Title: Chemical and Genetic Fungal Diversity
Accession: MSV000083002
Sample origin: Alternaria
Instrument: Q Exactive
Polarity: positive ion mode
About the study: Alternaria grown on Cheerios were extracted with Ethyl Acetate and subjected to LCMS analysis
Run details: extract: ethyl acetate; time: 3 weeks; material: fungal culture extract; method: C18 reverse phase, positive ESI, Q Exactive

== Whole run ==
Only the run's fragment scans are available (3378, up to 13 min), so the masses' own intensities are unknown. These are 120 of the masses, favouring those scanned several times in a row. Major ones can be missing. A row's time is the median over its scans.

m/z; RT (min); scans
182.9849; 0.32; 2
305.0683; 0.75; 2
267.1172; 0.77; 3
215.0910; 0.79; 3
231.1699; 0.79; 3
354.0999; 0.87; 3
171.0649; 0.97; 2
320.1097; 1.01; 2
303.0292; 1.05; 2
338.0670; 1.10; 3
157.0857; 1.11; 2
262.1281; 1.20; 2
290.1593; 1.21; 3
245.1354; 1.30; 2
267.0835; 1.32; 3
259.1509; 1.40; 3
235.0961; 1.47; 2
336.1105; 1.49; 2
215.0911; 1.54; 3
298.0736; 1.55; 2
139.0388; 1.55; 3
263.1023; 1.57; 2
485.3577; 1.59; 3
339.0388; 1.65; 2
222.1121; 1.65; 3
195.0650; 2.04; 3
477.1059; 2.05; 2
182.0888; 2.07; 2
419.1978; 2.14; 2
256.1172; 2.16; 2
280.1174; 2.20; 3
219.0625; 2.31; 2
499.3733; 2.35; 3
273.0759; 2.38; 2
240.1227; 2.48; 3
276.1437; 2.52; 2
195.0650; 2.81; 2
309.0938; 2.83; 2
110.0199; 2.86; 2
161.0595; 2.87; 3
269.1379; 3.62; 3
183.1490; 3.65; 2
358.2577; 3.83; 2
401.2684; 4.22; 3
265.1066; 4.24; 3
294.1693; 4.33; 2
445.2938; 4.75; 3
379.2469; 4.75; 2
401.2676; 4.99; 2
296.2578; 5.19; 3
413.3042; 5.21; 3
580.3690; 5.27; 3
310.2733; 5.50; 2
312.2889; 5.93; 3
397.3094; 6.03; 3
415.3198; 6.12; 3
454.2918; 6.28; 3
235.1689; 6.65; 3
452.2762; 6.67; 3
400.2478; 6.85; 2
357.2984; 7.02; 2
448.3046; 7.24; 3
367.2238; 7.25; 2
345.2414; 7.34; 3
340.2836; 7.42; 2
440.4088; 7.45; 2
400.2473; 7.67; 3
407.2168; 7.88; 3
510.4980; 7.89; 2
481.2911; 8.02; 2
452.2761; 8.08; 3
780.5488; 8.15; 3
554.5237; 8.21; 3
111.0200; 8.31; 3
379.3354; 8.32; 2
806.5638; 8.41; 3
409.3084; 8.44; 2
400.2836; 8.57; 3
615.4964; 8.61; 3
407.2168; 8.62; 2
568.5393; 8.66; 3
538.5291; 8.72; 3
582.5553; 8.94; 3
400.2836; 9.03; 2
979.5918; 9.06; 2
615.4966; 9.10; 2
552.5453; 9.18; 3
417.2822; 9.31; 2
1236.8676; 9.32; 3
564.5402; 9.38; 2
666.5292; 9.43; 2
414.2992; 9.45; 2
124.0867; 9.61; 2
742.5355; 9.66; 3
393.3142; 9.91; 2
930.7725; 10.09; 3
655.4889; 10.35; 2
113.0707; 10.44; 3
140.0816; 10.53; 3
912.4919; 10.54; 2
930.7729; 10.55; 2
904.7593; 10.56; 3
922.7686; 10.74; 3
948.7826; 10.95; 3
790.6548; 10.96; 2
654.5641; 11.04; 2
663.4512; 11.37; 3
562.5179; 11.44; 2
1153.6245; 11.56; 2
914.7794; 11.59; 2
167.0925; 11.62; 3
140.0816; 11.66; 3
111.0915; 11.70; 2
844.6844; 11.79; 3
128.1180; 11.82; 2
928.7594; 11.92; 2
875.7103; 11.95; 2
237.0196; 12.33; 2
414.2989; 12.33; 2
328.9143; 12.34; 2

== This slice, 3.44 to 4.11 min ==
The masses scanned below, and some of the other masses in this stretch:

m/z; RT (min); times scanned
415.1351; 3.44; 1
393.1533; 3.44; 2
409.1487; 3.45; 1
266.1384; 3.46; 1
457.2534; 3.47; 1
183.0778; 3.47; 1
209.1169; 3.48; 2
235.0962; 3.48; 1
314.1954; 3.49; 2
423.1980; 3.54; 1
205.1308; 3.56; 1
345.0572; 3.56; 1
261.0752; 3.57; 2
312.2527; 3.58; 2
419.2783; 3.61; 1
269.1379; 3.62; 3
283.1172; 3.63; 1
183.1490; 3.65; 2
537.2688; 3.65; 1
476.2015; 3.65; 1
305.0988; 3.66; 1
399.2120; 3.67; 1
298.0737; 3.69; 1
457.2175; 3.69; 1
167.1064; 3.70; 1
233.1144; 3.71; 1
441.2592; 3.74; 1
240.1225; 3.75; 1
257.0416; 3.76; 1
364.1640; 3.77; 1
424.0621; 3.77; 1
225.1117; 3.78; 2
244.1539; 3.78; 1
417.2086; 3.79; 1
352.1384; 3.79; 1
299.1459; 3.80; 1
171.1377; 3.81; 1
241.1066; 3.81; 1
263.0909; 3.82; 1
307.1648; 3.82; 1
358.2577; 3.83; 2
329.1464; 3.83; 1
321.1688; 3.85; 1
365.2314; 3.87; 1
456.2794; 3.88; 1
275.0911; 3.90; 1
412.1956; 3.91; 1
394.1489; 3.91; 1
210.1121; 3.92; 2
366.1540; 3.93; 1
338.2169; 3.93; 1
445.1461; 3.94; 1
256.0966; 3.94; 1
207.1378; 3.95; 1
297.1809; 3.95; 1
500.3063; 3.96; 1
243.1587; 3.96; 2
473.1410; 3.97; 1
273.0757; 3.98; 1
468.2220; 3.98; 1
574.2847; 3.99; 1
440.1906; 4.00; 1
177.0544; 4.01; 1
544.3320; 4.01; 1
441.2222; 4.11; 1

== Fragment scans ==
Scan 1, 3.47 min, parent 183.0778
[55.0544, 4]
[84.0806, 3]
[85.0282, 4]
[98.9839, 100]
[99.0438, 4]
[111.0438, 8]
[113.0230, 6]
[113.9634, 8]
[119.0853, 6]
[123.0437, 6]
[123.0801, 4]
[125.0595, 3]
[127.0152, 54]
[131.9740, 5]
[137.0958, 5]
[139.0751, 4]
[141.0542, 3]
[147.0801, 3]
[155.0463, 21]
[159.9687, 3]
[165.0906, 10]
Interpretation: C6H15O4P, seen as [M+H]+; assigned to Triethyl phosphate, CCOP(=O)(OCC)OCC. Estimated probability 0.93.
Peak formulas, by exact mass:
  98.9839: H4O4P+
  127.0152: C2H8O4P+
  155.0463: C4H12O4P+
Ranked candidates for C6H15O4P [M+H]+:
  Triethyl phosphate, CCOP(=O)(OCC)OCC: 0.93
  something else: 0.07

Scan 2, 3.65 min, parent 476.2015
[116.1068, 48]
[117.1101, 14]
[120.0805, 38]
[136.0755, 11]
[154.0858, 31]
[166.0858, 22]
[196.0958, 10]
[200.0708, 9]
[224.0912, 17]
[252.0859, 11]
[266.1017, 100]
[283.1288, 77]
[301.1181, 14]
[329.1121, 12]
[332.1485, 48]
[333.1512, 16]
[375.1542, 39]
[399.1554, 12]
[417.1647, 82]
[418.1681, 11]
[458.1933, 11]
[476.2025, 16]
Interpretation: Tentative composition C23H30N3O8+. Estimated probability 0.77.
Peak formulas, by exact mass:
  116.1068: C6H14NO+
  120.0805: C8H10N+
  136.0755: C8H10NO+
  154.0858: C8H12NO2+
  166.0858: C9H12NO2+
  196.0958: C10H14NO3+
  200.0708: C12H10NO2+
  224.0912: C11H14NO4+
  252.0859: C12H14NO5+
  266.1017: C13H16NO5+
  283.1288: C13H19N2O5+
  301.1181: C16H17N2O4+
  329.1121: C17H17N2O5+
  332.1485: C18H22NO5+
  375.1542: C19H23N2O6+
  399.1554: C21H23N2O6+
  417.1647: C21H25N2O7+
  476.2025: C23H30N3O8+ (precursor)

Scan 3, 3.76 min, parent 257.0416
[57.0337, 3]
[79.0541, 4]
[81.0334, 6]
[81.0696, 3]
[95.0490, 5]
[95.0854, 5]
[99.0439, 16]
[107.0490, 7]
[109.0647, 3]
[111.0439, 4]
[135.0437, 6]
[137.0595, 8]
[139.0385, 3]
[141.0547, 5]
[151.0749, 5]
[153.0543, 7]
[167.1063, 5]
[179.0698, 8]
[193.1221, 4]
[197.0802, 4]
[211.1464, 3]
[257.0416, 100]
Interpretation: Small ions: 153.0543 C8H9O3+, 139.0385 C7H7O3+, 137.0595 C8H9O2+, 111.0439 C6H7O2+, 107.0490 C7H7O+, 99.0439 C5H7O2+, 95.0490 C6H7O+, 81.0334 C5H5O+, 79.0541 C6H7+, 57.0337 C3H5O+.

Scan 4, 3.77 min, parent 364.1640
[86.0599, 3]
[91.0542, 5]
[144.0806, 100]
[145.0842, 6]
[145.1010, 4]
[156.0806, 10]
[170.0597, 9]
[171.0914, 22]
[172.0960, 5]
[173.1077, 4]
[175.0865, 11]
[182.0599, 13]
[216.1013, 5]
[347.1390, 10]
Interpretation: Likely formula C21H21N3O3 ([M+H]+, ion C21H22N3O3+). Estimated probability 0.96.
Peak formulas, by exact mass:
  91.0542: C7H7+
  144.0806: C10H10N+
  156.0806: C11H10N+
  170.0597: C11H8NO+
  171.0914: C11H11N2+
  175.0865: C10H11N2O+
  182.0599: C12H8NO+
  216.1013: C13H14NO2+
  347.1390: C21H19N2O3+
Ranked candidates for C21H21N3O3 [M+H]+:
  O=C(O)C(Cc1ccccc1)NC(=O)C1Cc2c([nH]c3ccccc23)CN1 (in silico): 0.15
  O=C(O)C(Cc1ccccc1)NC(=O)N1CCc2c([nH]c3ccccc23)C1: 0.04
  something else: 0.81

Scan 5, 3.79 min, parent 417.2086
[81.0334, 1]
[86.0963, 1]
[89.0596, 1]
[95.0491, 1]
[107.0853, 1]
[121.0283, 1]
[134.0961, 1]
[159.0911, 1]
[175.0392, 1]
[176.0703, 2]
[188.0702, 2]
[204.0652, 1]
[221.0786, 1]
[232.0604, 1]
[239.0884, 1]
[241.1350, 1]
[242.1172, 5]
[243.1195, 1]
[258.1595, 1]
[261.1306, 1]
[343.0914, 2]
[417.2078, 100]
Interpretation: Small ions: 159.0911 C10H11N2+, 134.0961 C9H12N+, 107.0853 C8H11+, 95.0491 C6H7O+, 89.0596 C4H9O2+, 86.0963 C5H12N+, 81.0334 C5H5O+.

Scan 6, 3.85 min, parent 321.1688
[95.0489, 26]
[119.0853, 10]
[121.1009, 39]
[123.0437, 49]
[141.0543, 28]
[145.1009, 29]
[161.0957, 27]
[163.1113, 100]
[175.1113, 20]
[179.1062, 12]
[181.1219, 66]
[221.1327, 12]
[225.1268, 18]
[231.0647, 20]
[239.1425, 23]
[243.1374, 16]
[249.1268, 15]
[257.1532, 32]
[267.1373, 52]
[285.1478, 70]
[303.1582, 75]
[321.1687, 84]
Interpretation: Likely formula C18H24O5 ([M+H]+, ion C18H25O5+). Estimated probability 0.97.
Peak formulas, by exact mass:
  95.0489: C6H7O+
  119.0853: C9H11+
  123.0437: C7H7O2+
  141.0543: C7H9O3+
  145.1009: C11H13+
  161.0957: C11H13O+
  163.1113: C11H15O+
  175.1113: C12H15O+
  179.1062: C11H15O2+
  181.1219: C11H17O2+
  221.1327: C17H17+
  225.1268: C16H17O+
  239.1425: C17H19O+
  243.1374: C16H19O2+
  249.1268: C18H17O+
  257.1532: C17H21O2+
  267.1373: C18H19O2+
  285.1478: C18H21O3+
  303.1582: C18H23O4+
  321.1687: C18H25O5+ (precursor)
Ranked candidates for C18H24O5 [M+H]+:
  CC12CCC3C(CCC4(O)C(O)C(=O)C=CC34O)C1CCC2=O: 0.04
  Tricycloalternarene L, CC(CCC(=O)O)C1=CCC2(C)OC3=C(CC12)C(=O)CCC3O: 0.03
  Tricycloalternarene a, CC(CCC(=O)O)C1=CCC2(C)OC3=C(CC12)C(=O)C(O)CC3: 0.03
  something else: 0.90

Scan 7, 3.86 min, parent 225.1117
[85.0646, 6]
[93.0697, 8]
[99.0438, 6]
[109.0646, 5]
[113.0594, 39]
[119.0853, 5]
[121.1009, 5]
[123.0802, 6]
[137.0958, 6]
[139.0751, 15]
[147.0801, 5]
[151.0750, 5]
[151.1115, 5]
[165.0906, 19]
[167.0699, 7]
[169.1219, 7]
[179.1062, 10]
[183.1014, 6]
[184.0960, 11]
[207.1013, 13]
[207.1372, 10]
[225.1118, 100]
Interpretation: Composition C12H17O4+; not identified further. Estimated probability 1.00.
Peak formulas, by exact mass:
  85.0646: C5H9O+
  93.0697: C7H9+
  99.0438: C5H7O2+
  109.0646: C7H9O+
  113.0594: C6H9O2+
  119.0853: C9H11+
  123.0802: C8H11O+
  137.0958: C9H13O+
  139.0751: C8H11O2+
  147.0801: C10H11O+
  151.0750: C9H11O2+
  151.1115: C10H15O+
  165.0906: C10H13O2+
  167.0699: C9H11O3+
  169.1219: C10H17O2+
  179.1062: C11H15O2+
  183.1014: C10H15O3+
  207.1013: C12H15O3+
  225.1118: C12H17O4+ (precursor)

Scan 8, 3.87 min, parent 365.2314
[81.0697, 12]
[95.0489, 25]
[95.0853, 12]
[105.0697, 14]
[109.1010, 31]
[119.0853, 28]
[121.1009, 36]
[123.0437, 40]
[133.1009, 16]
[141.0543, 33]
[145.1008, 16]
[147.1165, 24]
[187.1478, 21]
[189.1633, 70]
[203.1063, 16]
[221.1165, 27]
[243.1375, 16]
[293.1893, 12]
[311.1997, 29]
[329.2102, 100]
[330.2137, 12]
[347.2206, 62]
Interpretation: Likely formula C21H32O5 ([M+H]+, ion C21H33O5+). Estimated probability 0.94.
Peak formulas, by exact mass:
  81.0697: C6H9+
  95.0489: C6H7O+
  95.0853: C7H11+
  105.0697: C8H9+
  109.1010: C8H13+
  119.0853: C9H11+
  123.0437: C7H7O2+
  133.1009: C10H13+
  141.0543: C7H9O3+
  145.1008: C11H13+
  147.1165: C11H15+
  187.1478: C14H19+
  189.1633: C14H21+
  203.1063: C13H15O2+
  221.1165: C13H17O3+
  293.1893: C21H25O+
  311.1997: C21H27O2+
  329.2102: C21H29O3+
  347.2206: C21H31O4+

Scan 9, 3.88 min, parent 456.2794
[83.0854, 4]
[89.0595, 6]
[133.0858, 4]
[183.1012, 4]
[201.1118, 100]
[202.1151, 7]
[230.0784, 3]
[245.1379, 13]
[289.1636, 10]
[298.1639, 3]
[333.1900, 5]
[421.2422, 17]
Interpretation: Likely formula C20H38O10 ([M+NH4]+, ion C20H42NO10+). Estimated probability 0.98.
Peak formulas, by exact mass:
  89.0595: C4H9O2+
  183.1012: C10H15O3+
  201.1118: C10H17O4+
  245.1379: C12H21O5+
  421.2422: C20H37O9+
Ranked candidates for C20H38O10 [M+NH4]+:
  O=C(O)CCCCCCC(=O)OCCOCCOCCOCCOCCOCCO (in silico): 0.18
  something else: 0.82

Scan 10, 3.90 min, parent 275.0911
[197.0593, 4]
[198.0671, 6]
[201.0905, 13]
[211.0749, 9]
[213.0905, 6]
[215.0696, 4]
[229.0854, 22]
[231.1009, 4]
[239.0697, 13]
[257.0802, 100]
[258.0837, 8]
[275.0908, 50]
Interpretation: Composition C15H15O5+; not identified further. Estimated probability 1.00.
Peak formulas, by exact mass:
  197.0593: C13H9O2+
  201.0905: C13H13O2+
  211.0749: C14H11O2+
  213.0905: C14H13O2+
  229.0854: C14H13O3+
  239.0697: C15H11O3+
  257.0802: C15H13O4+
  275.0908: C15H15O5+ (precursor)

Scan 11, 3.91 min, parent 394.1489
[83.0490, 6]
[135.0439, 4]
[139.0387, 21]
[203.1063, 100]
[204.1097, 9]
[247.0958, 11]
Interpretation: Tentative composition C19H24NO8+. Estimated probability 0.51.
Peak formulas, by exact mass:
  83.0490: C5H7O+
  135.0439: C8H7O2+
  139.0387: C7H7O3+
  203.1063: C13H15O2+
  247.0958: C14H15O4+

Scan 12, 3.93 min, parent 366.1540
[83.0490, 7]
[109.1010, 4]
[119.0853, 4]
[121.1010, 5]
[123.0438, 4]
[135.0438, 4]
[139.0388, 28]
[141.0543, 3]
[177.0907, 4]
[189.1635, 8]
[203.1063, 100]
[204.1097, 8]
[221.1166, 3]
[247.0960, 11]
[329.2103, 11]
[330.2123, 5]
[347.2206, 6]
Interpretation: Small ions: 139.0388 C7H7O3+, 83.0490 C5H7O+. Formula candidates: C18H24NO7+, score 0.47.

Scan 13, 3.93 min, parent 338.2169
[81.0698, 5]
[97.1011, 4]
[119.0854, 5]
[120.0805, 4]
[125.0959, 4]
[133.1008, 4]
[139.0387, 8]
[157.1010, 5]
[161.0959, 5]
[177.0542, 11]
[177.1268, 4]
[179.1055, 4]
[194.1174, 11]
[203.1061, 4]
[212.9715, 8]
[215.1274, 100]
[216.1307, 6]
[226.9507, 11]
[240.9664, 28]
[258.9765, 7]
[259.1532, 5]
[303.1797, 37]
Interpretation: Mass differences fit H2O + NH3 to 303.1797. Small ions: 81.0698 C6H9+.

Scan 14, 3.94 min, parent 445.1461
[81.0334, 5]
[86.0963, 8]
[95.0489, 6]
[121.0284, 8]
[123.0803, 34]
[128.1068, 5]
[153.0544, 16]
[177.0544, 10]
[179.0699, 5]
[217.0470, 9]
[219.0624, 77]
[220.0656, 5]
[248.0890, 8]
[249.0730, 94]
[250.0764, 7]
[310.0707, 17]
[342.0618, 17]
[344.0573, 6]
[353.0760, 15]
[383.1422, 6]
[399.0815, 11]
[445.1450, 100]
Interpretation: Likely formula C21H26O9 ([M+Na]+, ion C21H26NaO9+). Estimated probability 0.93.
Peak formulas, by exact mass:
  81.0334: C5H5O+
  95.0489: C6H7O+
  121.0284: C7H5O2+
  123.0803: C8H11O+
  153.0544: C8H9O3+
  177.0544: C10H9O3+
  179.0699: C10H11O3+
  217.0470: C10H10NaO4+
  219.0624: C10H12NaO4+
  249.0730: C11H14NaO5+
  445.1450: C21H26NaO9+ (precursor)

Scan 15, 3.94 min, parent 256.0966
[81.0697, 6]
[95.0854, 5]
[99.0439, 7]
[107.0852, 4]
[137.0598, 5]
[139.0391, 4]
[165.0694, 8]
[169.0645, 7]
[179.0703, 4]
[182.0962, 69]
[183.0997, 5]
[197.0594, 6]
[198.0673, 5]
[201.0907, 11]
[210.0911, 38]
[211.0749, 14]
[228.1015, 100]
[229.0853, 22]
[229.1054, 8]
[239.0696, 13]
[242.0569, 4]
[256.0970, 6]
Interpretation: Composition C15H14NO3+; not identified further. Estimated probability 0.99.
Peak formulas, by exact mass:
  81.0697: C6H9+
  99.0439: C5H7O2+
  137.0598: C8H9O2+
  139.0391: C7H7O3+
  165.0694: C13H9+
  169.0645: C12H9O+
  179.0703: C10H11O3+
  182.0962: C13H12N+
  197.0594: C13H9O2+
  201.0907: C13H13O2+
  210.0911: C14H12NO+
  211.0749: C14H11O2+
  228.1015: C14H14NO2+
  229.0853: C14H13O3+
  239.0696: C15H11O3+
  256.0970: C15H14NO3+ (precursor)

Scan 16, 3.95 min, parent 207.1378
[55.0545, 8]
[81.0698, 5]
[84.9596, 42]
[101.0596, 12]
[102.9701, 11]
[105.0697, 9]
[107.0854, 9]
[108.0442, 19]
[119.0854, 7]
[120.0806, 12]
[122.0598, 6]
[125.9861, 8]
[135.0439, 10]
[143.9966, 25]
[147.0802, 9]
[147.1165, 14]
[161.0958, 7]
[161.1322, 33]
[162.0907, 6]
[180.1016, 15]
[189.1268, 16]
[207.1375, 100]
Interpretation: Mass differences fit H2O to 189.1268, CH2O2 to 161.1322, C2H6O to 161.0958, C2H4O2 to 147.1165. Small ions: 161.1322 C12H17+, 147.1165 C11H15+, 119.0854 C9H11+, 107.0854 C8H11+, 105.0697 C8H9+, 101.0596 C5H9O2+, 81.0698 C6H9+, 55.0545 C4H7+.

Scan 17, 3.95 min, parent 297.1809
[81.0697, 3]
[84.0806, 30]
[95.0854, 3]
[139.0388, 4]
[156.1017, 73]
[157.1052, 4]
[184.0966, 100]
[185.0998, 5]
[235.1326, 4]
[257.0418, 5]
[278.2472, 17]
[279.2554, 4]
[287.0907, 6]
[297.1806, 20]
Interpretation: Small ions: 156.1017 C8H14NO2+, 84.0806 C5H10N+. Formula candidates: C15H25N2O4+, score 0.09.

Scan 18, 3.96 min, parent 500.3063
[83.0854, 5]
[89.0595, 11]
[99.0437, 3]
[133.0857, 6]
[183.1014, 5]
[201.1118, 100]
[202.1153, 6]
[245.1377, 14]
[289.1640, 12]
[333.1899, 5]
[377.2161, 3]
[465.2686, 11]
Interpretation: Likely formula C22H42O11 ([M+NH4]+, ion C22H46NO11+). Estimated probability 0.96.
Peak formulas, by exact mass:
  83.0854: C6H11+
  89.0595: C4H9O2+
  133.0857: C6H13O3+
  183.1014: C10H15O3+
  201.1118: C10H17O4+
  245.1377: C12H21O5+
  465.2686: C22H41O10+

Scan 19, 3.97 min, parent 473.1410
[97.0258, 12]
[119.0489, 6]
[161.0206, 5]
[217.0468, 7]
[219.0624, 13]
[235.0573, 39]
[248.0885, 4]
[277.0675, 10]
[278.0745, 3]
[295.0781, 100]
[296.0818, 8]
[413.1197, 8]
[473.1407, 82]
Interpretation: Likely formula C22H26O10 ([M+Na]+, ion C22H26NaO10+). Estimated probability 0.98.
Peak formulas, by exact mass:
  97.0258: C3H6NaO2+
  119.0489: C8H7O+
  161.0206: C7H6NaO3+
  217.0468: C10H10NaO4+
  219.0624: C10H12NaO4+
  235.0573: C10H12NaO5+
  277.0675: C12H14NaO6+
  295.0781: C12H16NaO7+
  413.1197: C20H22NaO8+
  473.1407: C22H26NaO10+ (precursor)

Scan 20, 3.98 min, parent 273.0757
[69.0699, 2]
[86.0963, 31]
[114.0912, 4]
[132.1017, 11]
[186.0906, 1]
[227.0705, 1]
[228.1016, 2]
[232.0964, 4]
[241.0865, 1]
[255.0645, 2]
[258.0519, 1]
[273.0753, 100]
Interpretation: Small ions: 132.1017 C6H14NO2+, 114.0912 C6H12NO+, 86.0963 C5H12N+, 69.0699 C5H9+.

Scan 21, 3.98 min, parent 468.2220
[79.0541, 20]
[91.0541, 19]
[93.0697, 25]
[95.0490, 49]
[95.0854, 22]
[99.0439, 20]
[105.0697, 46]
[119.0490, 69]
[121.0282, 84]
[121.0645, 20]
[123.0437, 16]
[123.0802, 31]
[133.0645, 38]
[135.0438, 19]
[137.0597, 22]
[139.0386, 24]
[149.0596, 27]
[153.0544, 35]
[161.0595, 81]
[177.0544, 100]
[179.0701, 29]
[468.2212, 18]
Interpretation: Tentative composition C23H34NO9+. Estimated probability 0.78.
Peak formulas, by exact mass:
  79.0541: C6H7+
  91.0541: C7H7+
  93.0697: C7H9+
  95.0490: C6H7O+
  95.0854: C7H11+
  99.0439: C5H7O2+
  105.0697: C8H9+
  119.0490: C8H7O+
  121.0282: C7H5O2+
  121.0645: C8H9O+
  123.0437: C7H7O2+
  123.0802: C8H11O+
  133.0645: C9H9O+
  135.0438: C8H7O2+
  137.0597: C8H9O2+
  139.0386: C7H7O3+
  149.0596: C9H9O2+
  153.0544: C8H9O3+
  161.0595: C10H9O2+
  177.0544: C10H9O3+
  179.0701: C10H11O3+
  468.2212: C23H34NO9+ (precursor)

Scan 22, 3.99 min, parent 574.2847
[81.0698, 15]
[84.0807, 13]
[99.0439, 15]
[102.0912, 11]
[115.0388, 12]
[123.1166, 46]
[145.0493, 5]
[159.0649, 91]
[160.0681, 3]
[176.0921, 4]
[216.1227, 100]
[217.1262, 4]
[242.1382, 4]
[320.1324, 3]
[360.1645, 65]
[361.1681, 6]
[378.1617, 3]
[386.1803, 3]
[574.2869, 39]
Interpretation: Tentative composition C27H44NO12+. Estimated probability 0.78.
Peak formulas, by exact mass:
  81.0698: C6H9+
  84.0807: C5H10N+
  99.0439: C5H7O2+
  102.0912: C5H12NO+
  115.0388: C5H7O3+
  123.1166: C9H15+
  145.0493: C6H9O4+
  159.0649: C7H11O4+
  176.0921: C7H14NO4+
  216.1227: C10H18NO4+
  242.1382: C12H20NO4+
  360.1645: C16H26NO8+
  574.2869: C27H44NO12+ (precursor)

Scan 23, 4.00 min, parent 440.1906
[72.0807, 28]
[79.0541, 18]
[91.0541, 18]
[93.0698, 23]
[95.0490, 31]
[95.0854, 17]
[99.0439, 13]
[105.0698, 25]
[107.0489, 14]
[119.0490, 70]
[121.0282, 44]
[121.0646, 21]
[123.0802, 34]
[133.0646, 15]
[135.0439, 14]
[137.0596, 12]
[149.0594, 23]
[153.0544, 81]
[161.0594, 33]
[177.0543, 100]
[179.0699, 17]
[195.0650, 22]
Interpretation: Appears at about the same time as scan 14, and the two masses fit one molecule, C21H26O9, as [M+Na]+ there and [M+NH4]+ here. So this ion is probably C21H30NO9+.
Peak formulas, by exact mass:
  79.0541: C6H7+
  91.0541: C7H7+
  93.0698: C7H9+
  95.0490: C6H7O+
  95.0854: C7H11+
  99.0439: C5H7O2+
  105.0698: C8H9+
  107.0489: C7H7O+
  119.0490: C8H7O+
  121.0282: C7H5O2+
  121.0646: C8H9O+
  123.0802: C8H11O+
  133.0646: C9H9O+
  135.0439: C8H7O2+
  137.0596: C8H9O2+
  149.0594: C9H9O2+
  153.0544: C8H9O3+
  161.0594: C10H9O2+
  177.0543: C10H9O3+
  179.0699: C10H11O3+
  195.0650: C10H11O4+

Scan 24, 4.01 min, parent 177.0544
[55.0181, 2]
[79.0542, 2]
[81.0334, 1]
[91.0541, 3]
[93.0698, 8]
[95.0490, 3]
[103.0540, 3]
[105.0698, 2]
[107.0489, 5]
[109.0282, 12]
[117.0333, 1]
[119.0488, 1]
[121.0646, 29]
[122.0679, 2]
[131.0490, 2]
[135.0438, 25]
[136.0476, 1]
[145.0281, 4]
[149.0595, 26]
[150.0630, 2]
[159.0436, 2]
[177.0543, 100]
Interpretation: Composition C10H9O3+; not identified further. Estimated probability 1.00.
Peak formulas, by exact mass:
  55.0181: C3H3O+
  79.0542: C6H7+
  91.0541: C7H7+
  93.0698: C7H9+
  95.0490: C6H7O+
  103.0540: C8H7+
  105.0698: C8H9+
  107.0489: C7H7O+
  109.0282: C6H5O2+
  119.0488: C8H7O+
  121.0646: C8H9O+
  131.0490: C9H7O+
  135.0438: C8H7O2+
  145.0281: C9H5O2+
  149.0595: C9H9O2+
  159.0436: C10H7O2+
  177.0543: C10H9O3+ (precursor)

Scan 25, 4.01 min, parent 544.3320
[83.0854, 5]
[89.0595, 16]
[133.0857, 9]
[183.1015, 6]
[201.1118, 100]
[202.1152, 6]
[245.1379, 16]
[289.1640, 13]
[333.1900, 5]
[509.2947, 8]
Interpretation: [M+NH4]+ of C24H46O12; best candidate, uncertain: O=C(CCCCCCC(=O)OCCOCCOCCOCCO)OCCOCCOCCOCCO. Estimated probability 0.62. Likely class: Fatty Acyls.
Peak formulas, by exact mass:
  83.0854: C6H11+
  89.0595: C4H9O2+
  133.0857: C6H13O3+
  183.1015: C10H15O3+
  201.1118: C10H17O4+
  245.1379: C12H21O5+
  289.1640: C14H25O6+
  509.2947: C24H45O11+
Ranked candidates for C24H46O12 [M+NH4]+:
  O=C(CCCCCCC(=O)OCCOCCOCCOCCO)OCCOCCOCCOCCO: 0.62
  something else: 0.38

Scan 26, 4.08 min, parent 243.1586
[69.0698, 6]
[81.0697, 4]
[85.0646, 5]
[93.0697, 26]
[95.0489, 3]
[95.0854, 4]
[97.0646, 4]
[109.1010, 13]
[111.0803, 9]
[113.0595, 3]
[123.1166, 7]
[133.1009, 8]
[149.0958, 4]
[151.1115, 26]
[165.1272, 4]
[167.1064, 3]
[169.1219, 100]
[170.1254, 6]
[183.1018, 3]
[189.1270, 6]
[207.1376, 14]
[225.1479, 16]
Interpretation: Likely formula C13H22O4 ([M+H]+, ion C13H23O4+). Estimated probability 0.97.
Peak formulas, by exact mass:
  69.0698: C5H9+
  85.0646: C5H9O+
  93.0697: C7H9+
  109.1010: C8H13+
  111.0803: C7H11O+
  123.1166: C9H15+
  133.1009: C10H13+
  151.1115: C10H15O+
  165.1272: C11H17O+
  169.1219: C10H17O2+
  189.1270: C13H17O+
  207.1376: C13H19O2+
  225.1479: C13H21O3+

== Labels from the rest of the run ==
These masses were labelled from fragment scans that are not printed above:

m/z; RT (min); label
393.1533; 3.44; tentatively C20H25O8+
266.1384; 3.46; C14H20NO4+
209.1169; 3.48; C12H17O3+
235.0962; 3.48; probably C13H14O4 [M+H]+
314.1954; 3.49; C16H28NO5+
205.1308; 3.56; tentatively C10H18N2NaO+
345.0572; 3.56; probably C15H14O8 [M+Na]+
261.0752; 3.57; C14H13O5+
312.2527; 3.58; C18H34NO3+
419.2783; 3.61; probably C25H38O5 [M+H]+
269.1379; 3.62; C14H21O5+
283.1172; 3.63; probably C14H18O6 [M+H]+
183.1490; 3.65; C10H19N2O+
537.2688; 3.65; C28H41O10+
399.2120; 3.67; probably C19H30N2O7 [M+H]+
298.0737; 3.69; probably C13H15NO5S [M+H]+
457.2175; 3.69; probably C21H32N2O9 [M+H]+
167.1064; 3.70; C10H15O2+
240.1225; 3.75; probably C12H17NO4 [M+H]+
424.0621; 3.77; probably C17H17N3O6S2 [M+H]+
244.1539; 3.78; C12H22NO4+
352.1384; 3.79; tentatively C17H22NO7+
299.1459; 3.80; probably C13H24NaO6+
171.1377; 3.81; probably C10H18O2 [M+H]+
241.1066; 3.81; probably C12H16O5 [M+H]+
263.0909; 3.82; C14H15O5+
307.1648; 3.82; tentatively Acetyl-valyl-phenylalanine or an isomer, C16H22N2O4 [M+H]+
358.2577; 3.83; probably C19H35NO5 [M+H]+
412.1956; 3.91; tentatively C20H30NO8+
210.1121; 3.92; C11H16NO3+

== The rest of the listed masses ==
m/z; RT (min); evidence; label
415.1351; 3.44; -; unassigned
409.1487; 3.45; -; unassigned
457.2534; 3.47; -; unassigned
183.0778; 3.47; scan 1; Triethyl phosphate, C6H15O4P [M+H]+, usually a lab contaminant
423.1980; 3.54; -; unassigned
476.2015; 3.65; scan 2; tentatively C23H30N3O8+
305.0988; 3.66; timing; probably [M+Na]+ of the molecule that gives 283.1172 (C14H18O6)
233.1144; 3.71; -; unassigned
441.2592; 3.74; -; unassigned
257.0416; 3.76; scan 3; unassigned
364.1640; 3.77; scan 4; probably C21H21N3O3 [M+H]+
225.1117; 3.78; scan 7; C12H17O4+
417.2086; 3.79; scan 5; unassigned
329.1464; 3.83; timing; probably [M+Na]+ of the molecule that gives 307.1648 (tentatively Acetyl-valyl-phenylalanine or an isomer)
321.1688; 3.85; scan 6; probably C18H24O5 [M+H]+
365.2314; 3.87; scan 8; probably C21H32O5 [M+H]+
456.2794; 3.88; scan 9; probably C20H38O10 [M+NH4]+
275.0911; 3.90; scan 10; C15H15O5+
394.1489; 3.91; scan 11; tentatively C19H24NO8+
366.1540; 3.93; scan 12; unassigned
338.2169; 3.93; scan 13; unassigned
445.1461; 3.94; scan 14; probably C21H26O9 [M+Na]+
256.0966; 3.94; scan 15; C15H14NO3+
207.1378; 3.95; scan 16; unassigned
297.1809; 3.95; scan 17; unassigned
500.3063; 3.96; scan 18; probably C22H42O11 [M+NH4]+
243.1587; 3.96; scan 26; probably C13H22O4 [M+H]+
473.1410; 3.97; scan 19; probably C22H26O10 [M+Na]+
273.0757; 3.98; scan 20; unassigned
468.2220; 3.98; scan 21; tentatively C23H34NO9+
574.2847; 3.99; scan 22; tentatively C27H44NO12+
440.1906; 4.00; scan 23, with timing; probably [M+NH4]+ of the molecule that gives 445.1461 (C21H26O9)
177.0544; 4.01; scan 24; C10H9O3+
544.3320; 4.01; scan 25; tentatively O=C(CCCCCCC(=O)OCCOCCOCCOCCO)OCCOCCOCCOCCO, C24H46O12 [M+NH4]+, usually a lab contaminant
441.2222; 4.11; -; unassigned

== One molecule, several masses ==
- At 3.63 min, 2 masses probably come from one molecule, C14H18O6: 283.1172 [M+H]+ and 305.0988 [M+Na]+.
- At 3.82 min, 2 masses probably come from one molecule, tentatively Acetyl-valyl-phenylalanine or an isomer (C16H22N2O4): 307.1648 [M+H]+ and 329.1464 [M+Na]+.
- At 3.94 min, 2 masses probably come from one molecule, C21H26O9: 445.1461 [M+Na]+ and 440.1906 [M+NH4]+.